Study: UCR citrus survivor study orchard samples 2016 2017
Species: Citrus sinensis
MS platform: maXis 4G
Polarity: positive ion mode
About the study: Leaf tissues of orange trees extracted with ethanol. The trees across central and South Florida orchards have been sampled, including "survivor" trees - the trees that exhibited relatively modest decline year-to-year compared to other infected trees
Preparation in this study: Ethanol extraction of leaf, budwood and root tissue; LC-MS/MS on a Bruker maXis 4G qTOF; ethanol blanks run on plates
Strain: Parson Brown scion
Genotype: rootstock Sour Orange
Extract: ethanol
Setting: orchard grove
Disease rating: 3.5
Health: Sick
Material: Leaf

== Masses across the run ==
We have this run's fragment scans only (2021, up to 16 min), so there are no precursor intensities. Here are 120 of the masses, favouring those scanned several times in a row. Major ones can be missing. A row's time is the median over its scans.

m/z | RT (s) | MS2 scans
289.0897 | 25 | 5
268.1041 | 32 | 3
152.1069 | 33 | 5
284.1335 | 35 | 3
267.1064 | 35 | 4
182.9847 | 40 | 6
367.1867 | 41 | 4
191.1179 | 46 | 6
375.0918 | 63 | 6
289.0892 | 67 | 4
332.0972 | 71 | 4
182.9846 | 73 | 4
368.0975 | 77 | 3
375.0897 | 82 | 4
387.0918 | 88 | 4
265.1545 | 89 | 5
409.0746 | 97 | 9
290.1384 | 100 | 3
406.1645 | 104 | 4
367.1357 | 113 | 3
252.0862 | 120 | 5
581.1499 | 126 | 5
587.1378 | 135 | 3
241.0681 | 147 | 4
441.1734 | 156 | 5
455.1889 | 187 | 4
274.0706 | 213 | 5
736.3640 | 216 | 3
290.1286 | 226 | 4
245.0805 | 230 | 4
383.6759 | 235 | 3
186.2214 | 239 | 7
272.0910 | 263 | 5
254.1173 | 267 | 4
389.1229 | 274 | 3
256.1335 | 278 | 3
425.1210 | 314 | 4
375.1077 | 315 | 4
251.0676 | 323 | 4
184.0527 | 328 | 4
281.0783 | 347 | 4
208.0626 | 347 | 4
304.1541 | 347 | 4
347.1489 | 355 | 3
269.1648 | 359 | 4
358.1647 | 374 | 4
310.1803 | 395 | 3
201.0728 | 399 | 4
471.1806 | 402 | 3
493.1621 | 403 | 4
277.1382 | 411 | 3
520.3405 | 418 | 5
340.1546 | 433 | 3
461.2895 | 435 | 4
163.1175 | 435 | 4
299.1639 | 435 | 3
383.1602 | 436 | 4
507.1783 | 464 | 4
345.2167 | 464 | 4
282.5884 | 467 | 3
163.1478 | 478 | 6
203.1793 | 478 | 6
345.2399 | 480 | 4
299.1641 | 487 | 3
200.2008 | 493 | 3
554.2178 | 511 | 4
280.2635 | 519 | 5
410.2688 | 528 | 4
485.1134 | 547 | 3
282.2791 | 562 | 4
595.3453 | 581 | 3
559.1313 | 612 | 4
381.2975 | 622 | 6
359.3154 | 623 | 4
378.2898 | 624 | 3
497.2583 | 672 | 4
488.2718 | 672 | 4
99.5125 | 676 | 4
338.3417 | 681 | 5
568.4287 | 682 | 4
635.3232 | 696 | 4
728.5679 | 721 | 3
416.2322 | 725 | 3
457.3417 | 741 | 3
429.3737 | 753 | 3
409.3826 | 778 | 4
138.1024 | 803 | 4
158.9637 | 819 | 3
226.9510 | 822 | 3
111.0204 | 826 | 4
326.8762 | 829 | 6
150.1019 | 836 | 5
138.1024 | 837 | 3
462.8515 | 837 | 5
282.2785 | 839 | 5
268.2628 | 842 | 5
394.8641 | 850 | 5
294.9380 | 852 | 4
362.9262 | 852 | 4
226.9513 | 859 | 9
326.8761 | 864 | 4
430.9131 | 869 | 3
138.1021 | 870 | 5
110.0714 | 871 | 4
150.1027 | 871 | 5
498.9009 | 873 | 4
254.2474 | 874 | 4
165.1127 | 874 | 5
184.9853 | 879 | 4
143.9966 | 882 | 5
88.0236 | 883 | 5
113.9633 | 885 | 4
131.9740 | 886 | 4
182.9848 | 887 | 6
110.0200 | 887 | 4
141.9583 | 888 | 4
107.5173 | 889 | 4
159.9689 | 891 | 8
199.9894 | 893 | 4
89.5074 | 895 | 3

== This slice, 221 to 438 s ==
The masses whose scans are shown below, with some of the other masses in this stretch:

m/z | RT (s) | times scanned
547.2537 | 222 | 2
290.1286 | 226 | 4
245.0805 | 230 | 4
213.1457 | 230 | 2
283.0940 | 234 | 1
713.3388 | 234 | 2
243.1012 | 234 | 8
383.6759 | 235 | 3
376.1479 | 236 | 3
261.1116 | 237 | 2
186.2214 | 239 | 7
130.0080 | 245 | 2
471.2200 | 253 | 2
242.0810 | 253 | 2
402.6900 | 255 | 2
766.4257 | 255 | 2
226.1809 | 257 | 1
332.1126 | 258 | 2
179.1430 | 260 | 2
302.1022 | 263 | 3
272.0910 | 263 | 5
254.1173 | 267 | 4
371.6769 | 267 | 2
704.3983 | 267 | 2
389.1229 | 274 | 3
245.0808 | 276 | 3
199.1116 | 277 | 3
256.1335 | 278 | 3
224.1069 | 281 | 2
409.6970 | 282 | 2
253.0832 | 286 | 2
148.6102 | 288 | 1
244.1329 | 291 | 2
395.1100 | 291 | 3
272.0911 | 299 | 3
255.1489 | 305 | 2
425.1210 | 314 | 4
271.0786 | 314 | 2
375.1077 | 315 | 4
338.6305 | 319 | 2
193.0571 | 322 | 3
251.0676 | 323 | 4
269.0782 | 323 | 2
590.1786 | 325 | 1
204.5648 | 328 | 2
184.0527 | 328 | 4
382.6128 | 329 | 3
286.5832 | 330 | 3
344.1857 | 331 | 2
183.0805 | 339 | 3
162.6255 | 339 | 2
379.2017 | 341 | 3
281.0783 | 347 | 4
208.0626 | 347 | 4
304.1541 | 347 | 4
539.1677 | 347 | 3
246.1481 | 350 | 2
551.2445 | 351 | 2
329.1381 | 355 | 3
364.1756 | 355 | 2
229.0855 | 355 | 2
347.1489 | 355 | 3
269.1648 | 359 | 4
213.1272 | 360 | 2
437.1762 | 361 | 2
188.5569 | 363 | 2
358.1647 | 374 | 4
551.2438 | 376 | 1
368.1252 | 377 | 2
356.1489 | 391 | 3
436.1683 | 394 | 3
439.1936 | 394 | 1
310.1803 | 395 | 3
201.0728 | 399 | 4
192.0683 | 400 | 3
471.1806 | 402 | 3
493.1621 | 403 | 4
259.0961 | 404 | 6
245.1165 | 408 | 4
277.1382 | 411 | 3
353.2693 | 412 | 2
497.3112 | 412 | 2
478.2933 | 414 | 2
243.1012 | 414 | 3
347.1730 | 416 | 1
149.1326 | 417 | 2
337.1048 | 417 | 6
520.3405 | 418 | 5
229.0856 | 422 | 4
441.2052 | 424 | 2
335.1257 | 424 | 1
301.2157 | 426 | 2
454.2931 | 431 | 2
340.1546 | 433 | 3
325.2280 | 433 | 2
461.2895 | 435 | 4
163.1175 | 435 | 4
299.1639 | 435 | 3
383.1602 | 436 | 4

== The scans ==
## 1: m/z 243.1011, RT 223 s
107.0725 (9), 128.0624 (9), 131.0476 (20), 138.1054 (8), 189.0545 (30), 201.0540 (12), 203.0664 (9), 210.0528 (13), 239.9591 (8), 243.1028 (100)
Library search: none. No formula scored well. Losses from the precursor: C3H6 to 201.0540.

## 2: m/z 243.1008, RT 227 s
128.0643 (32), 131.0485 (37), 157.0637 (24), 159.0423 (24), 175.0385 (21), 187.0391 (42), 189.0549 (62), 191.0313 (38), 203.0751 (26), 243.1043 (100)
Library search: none. No formula scored well. Losses from the precursor: C4H8 to 187.0391, C5H8 to 175.0385.

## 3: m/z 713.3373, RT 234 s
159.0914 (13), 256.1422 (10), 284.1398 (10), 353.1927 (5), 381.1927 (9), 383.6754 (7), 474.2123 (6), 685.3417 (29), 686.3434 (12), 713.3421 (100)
Ion C37H45N8O7+, likely [M+H]+ of C37H44N8O7; structure open. Likely class: Carboxylic acids and derivatives. A better scan would help confirm this.
Candidates for C37H44N8O7 [M+H]+, with the chance of each: CC1NC(=O)CNC(=O)CNC(=O)C(Cc2ccccc2)NC(=O)C(Cc2c[nH]c3ccccc23)NC(=O)C2CCCN2C(=O)C2CCCN2C1=O (in silico): 0.19 | not listed: 0.81
Peaks: 159.0914 C10H11N2+ | 256.1422 C13H16N6+• | 353.1927 C15H25N6O4+ | 474.2123 C26H28N5O4+ | 685.3417 C36H45N8O6+ (CO lost) | 713.3421 precursor

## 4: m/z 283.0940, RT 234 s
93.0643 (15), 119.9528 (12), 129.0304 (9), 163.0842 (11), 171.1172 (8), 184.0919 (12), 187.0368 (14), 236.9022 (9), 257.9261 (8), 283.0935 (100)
Ion formula C15H16NaO4+; adduct and structure open. Another ion of the same compound would help confirm this.

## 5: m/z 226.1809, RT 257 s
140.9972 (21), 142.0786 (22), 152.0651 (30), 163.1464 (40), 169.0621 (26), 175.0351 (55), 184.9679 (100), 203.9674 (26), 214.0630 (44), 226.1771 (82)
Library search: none. No formula scored well.

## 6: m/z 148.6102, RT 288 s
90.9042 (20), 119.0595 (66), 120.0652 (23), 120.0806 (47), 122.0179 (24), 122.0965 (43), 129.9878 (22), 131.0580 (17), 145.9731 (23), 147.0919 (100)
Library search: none. No formula scored well.

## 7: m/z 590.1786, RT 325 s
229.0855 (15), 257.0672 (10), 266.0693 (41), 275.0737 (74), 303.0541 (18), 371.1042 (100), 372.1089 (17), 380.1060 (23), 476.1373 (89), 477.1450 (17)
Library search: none. Formula candidates: C21H33N3NaO15+ 0.10.

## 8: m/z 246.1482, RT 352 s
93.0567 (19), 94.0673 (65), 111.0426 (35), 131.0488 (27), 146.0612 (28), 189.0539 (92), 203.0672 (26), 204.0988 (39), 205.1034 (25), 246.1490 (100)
Ion formula C15H20NO2+; adduct and structure open. A better scan would help confirm this.

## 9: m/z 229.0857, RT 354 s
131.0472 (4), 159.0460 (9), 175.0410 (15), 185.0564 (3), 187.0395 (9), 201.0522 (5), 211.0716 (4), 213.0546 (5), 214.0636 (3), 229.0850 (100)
Ion formula C14H13O3+; adduct and structure open. A better scan would help confirm this.

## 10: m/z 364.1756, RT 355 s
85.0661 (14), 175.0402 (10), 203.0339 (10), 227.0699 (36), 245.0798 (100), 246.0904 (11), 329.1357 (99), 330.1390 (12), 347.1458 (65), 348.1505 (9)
Best ion formula, uncertain: C19H26NO6+. A better scan would help confirm this.

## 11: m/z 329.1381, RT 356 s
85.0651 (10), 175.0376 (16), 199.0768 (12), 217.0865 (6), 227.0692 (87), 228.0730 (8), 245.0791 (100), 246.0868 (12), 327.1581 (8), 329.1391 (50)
Ion formula C19H21O5+; adduct and structure open. A better scan would help confirm this.

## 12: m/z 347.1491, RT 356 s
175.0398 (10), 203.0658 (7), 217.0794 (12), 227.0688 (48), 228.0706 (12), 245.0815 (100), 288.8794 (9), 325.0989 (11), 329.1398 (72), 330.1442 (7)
Best ion formula, uncertain: C19H23O6+. A better scan would help confirm this.

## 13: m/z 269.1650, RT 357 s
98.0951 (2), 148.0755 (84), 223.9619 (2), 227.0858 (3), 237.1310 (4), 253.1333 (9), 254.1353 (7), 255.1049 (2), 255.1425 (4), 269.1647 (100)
Tentatively Michler`s ketone, CN(C)c1ccc(C(=O)c2ccc(N(C)C)cc2)cc1 (C17H20N2O, [M+H]+). Likely class: Benzene and substituted derivatives. A better scan would help confirm this.
Candidates for C17H20N2O [M+H]+, with the chance of each: Michler`s ketone, CN(C)c1ccc(C(=O)c2ccc(N(C)C)cc2)cc1: 0.54 | 1,3-diethyldiphenylurea, CCN(C(=O)N(CC)c1ccccc1)c1ccccc1: 0.03 | not listed: 0.43
Peaks: 148.0755 C9H10NO+ | 253.1333 C16H17N2O+ (CH4 lost) | 269.1647 precursor

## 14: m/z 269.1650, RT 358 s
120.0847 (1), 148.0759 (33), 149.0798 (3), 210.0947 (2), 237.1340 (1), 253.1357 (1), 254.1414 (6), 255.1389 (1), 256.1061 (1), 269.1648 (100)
Ion C17H21N2O+, likely [M+H]+ of C17H20N2O; structure open. A better scan would help confirm this.
Candidates for C17H20N2O [M+H]+, with the chance of each: Michler`s ketone, CN(C)c1ccc(C(=O)c2ccc(N(C)C)cc2)cc1: 0.35 | not listed: 0.65
Peaks: 148.0759 C9H10NO+ | 254.1414 C16H18N2O+• | 269.1648 precursor

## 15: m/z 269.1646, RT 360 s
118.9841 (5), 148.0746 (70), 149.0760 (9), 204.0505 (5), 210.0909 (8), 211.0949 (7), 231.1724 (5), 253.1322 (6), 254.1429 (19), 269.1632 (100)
Tentatively Michler`s ketone, CN(C)c1ccc(C(=O)c2ccc(N(C)C)cc2)cc1 (C17H20N2O, [M+H]+).
Candidates for C17H20N2O [M+H]+, with the chance of each: Michler`s ketone, CN(C)c1ccc(C(=O)c2ccc(N(C)C)cc2)cc1: 0.61 | N-[4-[[4-(dimethylamino)phenyl]methyl]phenyl]acetamide, CC(=O)Nc1ccc(Cc2ccc(N(C)C)cc2)cc1: 0.04 | not listed: 0.35
Peaks: 148.0746 C9H10NO+ | 210.0909 C14H12NO+ (C3H9N lost) | 253.1322 C16H17N2O+ (CH4 lost) | 269.1632 precursor

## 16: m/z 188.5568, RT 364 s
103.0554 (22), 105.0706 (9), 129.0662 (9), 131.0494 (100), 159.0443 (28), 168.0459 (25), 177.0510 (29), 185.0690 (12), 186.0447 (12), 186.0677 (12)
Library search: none. No formula scored well.

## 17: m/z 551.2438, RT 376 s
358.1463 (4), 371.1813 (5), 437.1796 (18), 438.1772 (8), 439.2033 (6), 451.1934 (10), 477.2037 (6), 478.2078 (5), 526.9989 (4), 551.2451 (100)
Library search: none. No formula scored well. Losses from the precursor: C6H12O6 to 371.1813.

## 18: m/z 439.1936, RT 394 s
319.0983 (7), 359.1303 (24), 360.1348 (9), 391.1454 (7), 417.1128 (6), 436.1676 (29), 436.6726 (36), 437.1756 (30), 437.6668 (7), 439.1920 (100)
Best ion formula, uncertain: C20H32NaO9+.

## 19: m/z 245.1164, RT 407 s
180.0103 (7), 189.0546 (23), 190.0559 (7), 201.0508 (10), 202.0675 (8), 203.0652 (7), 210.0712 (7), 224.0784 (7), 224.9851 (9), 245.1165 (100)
Ion formula C15H17O3+; adduct and structure open. A better scan would help confirm this.

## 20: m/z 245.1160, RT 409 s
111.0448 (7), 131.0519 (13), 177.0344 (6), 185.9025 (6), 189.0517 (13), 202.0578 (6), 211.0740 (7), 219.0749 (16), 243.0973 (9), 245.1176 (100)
Ion formula C15H17O3+; adduct and structure open. A better scan would help confirm this.

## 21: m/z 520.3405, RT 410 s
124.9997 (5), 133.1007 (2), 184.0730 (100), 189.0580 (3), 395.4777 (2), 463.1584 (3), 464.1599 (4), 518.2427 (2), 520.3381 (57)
Ion C26H51NO7P+, likely [M+H]+ of C26H50NO7P; structure open. Likely class: Glycerophospholipids. A better scan would help confirm this.
Peaks: 124.9997 C2H6O4P+ | 184.0730 C5H15NO4P+ | 520.3381 precursor

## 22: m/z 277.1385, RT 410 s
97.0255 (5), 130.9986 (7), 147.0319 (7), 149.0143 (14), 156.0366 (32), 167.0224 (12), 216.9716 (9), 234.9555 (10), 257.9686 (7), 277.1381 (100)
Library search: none. No formula scored well.

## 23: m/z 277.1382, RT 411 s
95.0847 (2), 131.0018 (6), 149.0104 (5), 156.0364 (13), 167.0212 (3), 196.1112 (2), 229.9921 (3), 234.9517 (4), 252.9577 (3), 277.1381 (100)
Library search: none. No formula scored well.

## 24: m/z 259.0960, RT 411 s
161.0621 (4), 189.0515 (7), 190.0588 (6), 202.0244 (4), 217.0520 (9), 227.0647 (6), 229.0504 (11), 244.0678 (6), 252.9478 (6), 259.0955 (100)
Ion formula C15H15O4+; adduct and structure open.

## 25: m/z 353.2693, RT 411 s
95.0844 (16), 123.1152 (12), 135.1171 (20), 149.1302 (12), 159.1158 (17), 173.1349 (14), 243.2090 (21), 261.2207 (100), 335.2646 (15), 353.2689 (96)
Best ion formula, uncertain: C21H37O4+.
Peaks: 95.0844 C7H11+ | 135.1171 C10H15+ | 159.1158 C12H15+ | 261.2207 C18H29O+ (C3H8O3 lost) | 353.2689 precursor

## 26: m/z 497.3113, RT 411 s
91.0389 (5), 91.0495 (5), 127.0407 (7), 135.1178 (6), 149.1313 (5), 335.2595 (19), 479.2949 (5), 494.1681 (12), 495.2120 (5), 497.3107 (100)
Best ion formula, uncertain: C27H45O8+.

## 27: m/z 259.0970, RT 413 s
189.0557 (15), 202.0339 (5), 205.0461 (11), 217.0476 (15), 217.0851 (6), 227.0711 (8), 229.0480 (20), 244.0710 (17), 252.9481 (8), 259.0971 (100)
Best ion formula, uncertain: C15H15O4+.

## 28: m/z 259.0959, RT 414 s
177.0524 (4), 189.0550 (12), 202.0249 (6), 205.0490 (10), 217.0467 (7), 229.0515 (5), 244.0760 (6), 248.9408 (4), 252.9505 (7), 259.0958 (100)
Ion C15H15O4+, likely [M+H]+ of C15H14O4; structure open.

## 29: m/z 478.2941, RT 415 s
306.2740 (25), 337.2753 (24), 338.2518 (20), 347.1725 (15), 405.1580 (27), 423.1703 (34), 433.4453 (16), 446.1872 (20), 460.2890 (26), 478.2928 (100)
Ion formula C23H45NO7P+; adduct and structure open. A better scan would help confirm this. Some main peaks are unassigned, so the spectrum may be mixed.

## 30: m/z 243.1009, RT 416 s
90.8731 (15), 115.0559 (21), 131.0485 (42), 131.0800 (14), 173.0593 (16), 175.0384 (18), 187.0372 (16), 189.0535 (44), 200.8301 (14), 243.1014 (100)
Ion formula C15H15O3+; adduct and structure open.

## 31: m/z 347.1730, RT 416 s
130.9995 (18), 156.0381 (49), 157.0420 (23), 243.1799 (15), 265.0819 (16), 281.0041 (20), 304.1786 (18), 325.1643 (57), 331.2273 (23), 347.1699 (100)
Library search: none. No formula scored well.

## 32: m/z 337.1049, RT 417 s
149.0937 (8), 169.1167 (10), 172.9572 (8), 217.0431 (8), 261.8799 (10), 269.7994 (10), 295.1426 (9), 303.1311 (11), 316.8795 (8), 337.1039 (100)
Best ion formula, uncertain: C18H18NaO5+. Another ion of the same compound would help confirm this.

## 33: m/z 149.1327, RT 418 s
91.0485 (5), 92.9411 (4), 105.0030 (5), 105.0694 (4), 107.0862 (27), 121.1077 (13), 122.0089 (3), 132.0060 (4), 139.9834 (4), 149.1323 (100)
Ion formula C11H17+; adduct and structure open. A better scan would help confirm this.

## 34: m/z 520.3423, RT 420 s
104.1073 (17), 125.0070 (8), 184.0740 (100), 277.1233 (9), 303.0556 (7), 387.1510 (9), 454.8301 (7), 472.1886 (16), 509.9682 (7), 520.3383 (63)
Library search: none. No formula scored well. Small ions: 104.1073 C5H14NO+.

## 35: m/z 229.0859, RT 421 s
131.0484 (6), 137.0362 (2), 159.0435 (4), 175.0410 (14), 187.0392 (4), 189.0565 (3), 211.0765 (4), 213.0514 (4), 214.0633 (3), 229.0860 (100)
Ion formula C14H13O3+; adduct and structure open. A better scan would help confirm this.

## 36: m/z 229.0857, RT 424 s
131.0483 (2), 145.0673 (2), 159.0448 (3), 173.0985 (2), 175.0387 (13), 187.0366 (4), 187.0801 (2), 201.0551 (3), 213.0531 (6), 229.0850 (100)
Ion formula C14H13O3+; adduct and structure open.

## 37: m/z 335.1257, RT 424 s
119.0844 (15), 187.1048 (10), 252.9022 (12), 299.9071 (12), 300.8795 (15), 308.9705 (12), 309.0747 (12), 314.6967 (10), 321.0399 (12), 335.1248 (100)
Best ion formula, uncertain: C19H20NaO4+. Another ion of the same compound would help confirm this.

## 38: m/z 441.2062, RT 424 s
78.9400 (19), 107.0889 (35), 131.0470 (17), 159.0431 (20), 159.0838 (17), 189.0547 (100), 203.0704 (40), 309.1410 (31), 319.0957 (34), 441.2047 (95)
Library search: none. No formula scored well.

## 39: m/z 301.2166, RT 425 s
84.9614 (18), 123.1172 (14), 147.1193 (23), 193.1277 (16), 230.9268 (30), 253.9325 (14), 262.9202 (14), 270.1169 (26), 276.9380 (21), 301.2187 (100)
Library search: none. No formula scored well.

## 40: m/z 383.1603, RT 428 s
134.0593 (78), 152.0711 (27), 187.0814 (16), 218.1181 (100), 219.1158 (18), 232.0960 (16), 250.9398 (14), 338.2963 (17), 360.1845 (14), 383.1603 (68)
Best ion formula, uncertain: C21H23N2O5+. A better scan would help confirm this.

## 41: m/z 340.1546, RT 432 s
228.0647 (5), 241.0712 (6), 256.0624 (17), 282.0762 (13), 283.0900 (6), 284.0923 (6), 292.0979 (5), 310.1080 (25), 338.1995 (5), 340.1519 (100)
Best ion formula, uncertain: C20H22NO4+.

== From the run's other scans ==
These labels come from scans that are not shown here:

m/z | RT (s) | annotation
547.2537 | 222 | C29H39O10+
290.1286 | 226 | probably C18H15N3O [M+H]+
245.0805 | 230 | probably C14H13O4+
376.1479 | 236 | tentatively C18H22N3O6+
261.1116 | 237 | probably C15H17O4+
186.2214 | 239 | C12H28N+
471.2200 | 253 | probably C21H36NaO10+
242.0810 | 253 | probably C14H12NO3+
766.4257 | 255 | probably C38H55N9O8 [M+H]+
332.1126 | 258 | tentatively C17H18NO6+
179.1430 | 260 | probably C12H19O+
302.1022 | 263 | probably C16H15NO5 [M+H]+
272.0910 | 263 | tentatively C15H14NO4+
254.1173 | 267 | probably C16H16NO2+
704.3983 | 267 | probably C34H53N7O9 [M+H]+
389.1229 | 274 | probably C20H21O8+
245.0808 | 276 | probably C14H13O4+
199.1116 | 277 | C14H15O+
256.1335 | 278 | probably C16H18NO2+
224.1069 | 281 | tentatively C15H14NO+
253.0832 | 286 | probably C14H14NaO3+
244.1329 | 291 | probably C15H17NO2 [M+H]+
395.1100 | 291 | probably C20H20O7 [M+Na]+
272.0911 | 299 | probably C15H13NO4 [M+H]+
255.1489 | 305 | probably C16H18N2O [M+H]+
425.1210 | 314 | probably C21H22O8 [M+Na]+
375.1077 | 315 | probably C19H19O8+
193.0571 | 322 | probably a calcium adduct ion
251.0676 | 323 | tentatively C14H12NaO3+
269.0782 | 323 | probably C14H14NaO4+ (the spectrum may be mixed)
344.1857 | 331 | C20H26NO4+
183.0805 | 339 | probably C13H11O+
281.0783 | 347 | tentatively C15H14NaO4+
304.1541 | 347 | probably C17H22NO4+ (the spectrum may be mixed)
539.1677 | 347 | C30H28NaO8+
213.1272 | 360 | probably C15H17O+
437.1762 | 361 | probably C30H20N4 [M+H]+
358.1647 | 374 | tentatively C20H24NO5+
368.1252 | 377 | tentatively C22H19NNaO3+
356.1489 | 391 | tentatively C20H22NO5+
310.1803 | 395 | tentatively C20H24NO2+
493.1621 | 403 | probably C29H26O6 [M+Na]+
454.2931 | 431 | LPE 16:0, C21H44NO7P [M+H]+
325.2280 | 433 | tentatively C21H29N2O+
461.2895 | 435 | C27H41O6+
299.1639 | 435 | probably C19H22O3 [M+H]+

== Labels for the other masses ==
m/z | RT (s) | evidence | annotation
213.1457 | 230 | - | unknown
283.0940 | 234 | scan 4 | probably C15H16NaO4+
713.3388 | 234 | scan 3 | probably C37H44N8O7 [M+H]+
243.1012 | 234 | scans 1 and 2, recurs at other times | unknown (perhaps background, or a peak's tail)
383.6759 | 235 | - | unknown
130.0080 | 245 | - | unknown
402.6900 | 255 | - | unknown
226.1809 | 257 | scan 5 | unknown
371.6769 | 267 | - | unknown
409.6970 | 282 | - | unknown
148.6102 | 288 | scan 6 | unknown
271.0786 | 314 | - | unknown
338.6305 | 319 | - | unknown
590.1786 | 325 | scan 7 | unknown
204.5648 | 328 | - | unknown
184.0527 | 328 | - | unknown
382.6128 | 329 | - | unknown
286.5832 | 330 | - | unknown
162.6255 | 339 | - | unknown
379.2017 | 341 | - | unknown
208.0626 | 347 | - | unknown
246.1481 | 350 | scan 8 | probably C15H20NO2+
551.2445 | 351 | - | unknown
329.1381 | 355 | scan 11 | probably C19H21O5+
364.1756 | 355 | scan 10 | tentatively C19H26NO6+
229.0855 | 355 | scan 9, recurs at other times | probably C14H13O3+ (perhaps background, or a peak's tail)
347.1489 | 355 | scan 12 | tentatively C19H23O6+
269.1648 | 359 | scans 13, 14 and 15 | tentatively Michler`s ketone, C17H20N2O [M+H]+, usually a lab contaminant
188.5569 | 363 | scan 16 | unknown
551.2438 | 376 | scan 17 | unknown
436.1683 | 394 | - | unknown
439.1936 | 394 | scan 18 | tentatively C20H32NaO9+
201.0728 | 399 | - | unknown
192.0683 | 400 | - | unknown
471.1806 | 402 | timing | probably [M+H]+ of the molecule that gives 493.1621 (C29H26O6)
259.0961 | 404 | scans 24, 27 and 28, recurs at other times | probably C15H14O4 [M+H]+ (perhaps background, or a peak's tail)
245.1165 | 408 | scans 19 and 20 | probably C15H17O3+
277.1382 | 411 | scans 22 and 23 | unknown
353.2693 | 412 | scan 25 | tentatively C21H37O4+
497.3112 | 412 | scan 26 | tentatively C27H45O8+
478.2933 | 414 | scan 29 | probably C23H45NO7P+ (the spectrum may be mixed)
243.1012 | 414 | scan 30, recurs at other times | probably C15H15O3+ (perhaps background, or a peak's tail)
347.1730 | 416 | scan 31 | unknown
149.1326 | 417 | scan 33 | probably C11H17+
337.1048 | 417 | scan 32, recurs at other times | tentatively C18H18NaO5+ (perhaps background, or a peak's tail)
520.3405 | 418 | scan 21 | probably C26H50NO7P [M+H]+
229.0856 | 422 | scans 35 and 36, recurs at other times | probably C14H13O3+ (perhaps background, or a peak's tail)
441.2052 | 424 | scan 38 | unknown
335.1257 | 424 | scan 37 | tentatively C19H20NaO4+
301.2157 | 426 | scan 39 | unknown
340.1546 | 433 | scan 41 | tentatively C20H22NO4+
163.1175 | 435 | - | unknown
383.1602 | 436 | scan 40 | tentatively C21H23N2O5+

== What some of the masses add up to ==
- At 403 s, 2 masses probably come from one molecule, C29H26O6: 493.1621 [M+Na]+ and 471.1806 [M+H]+.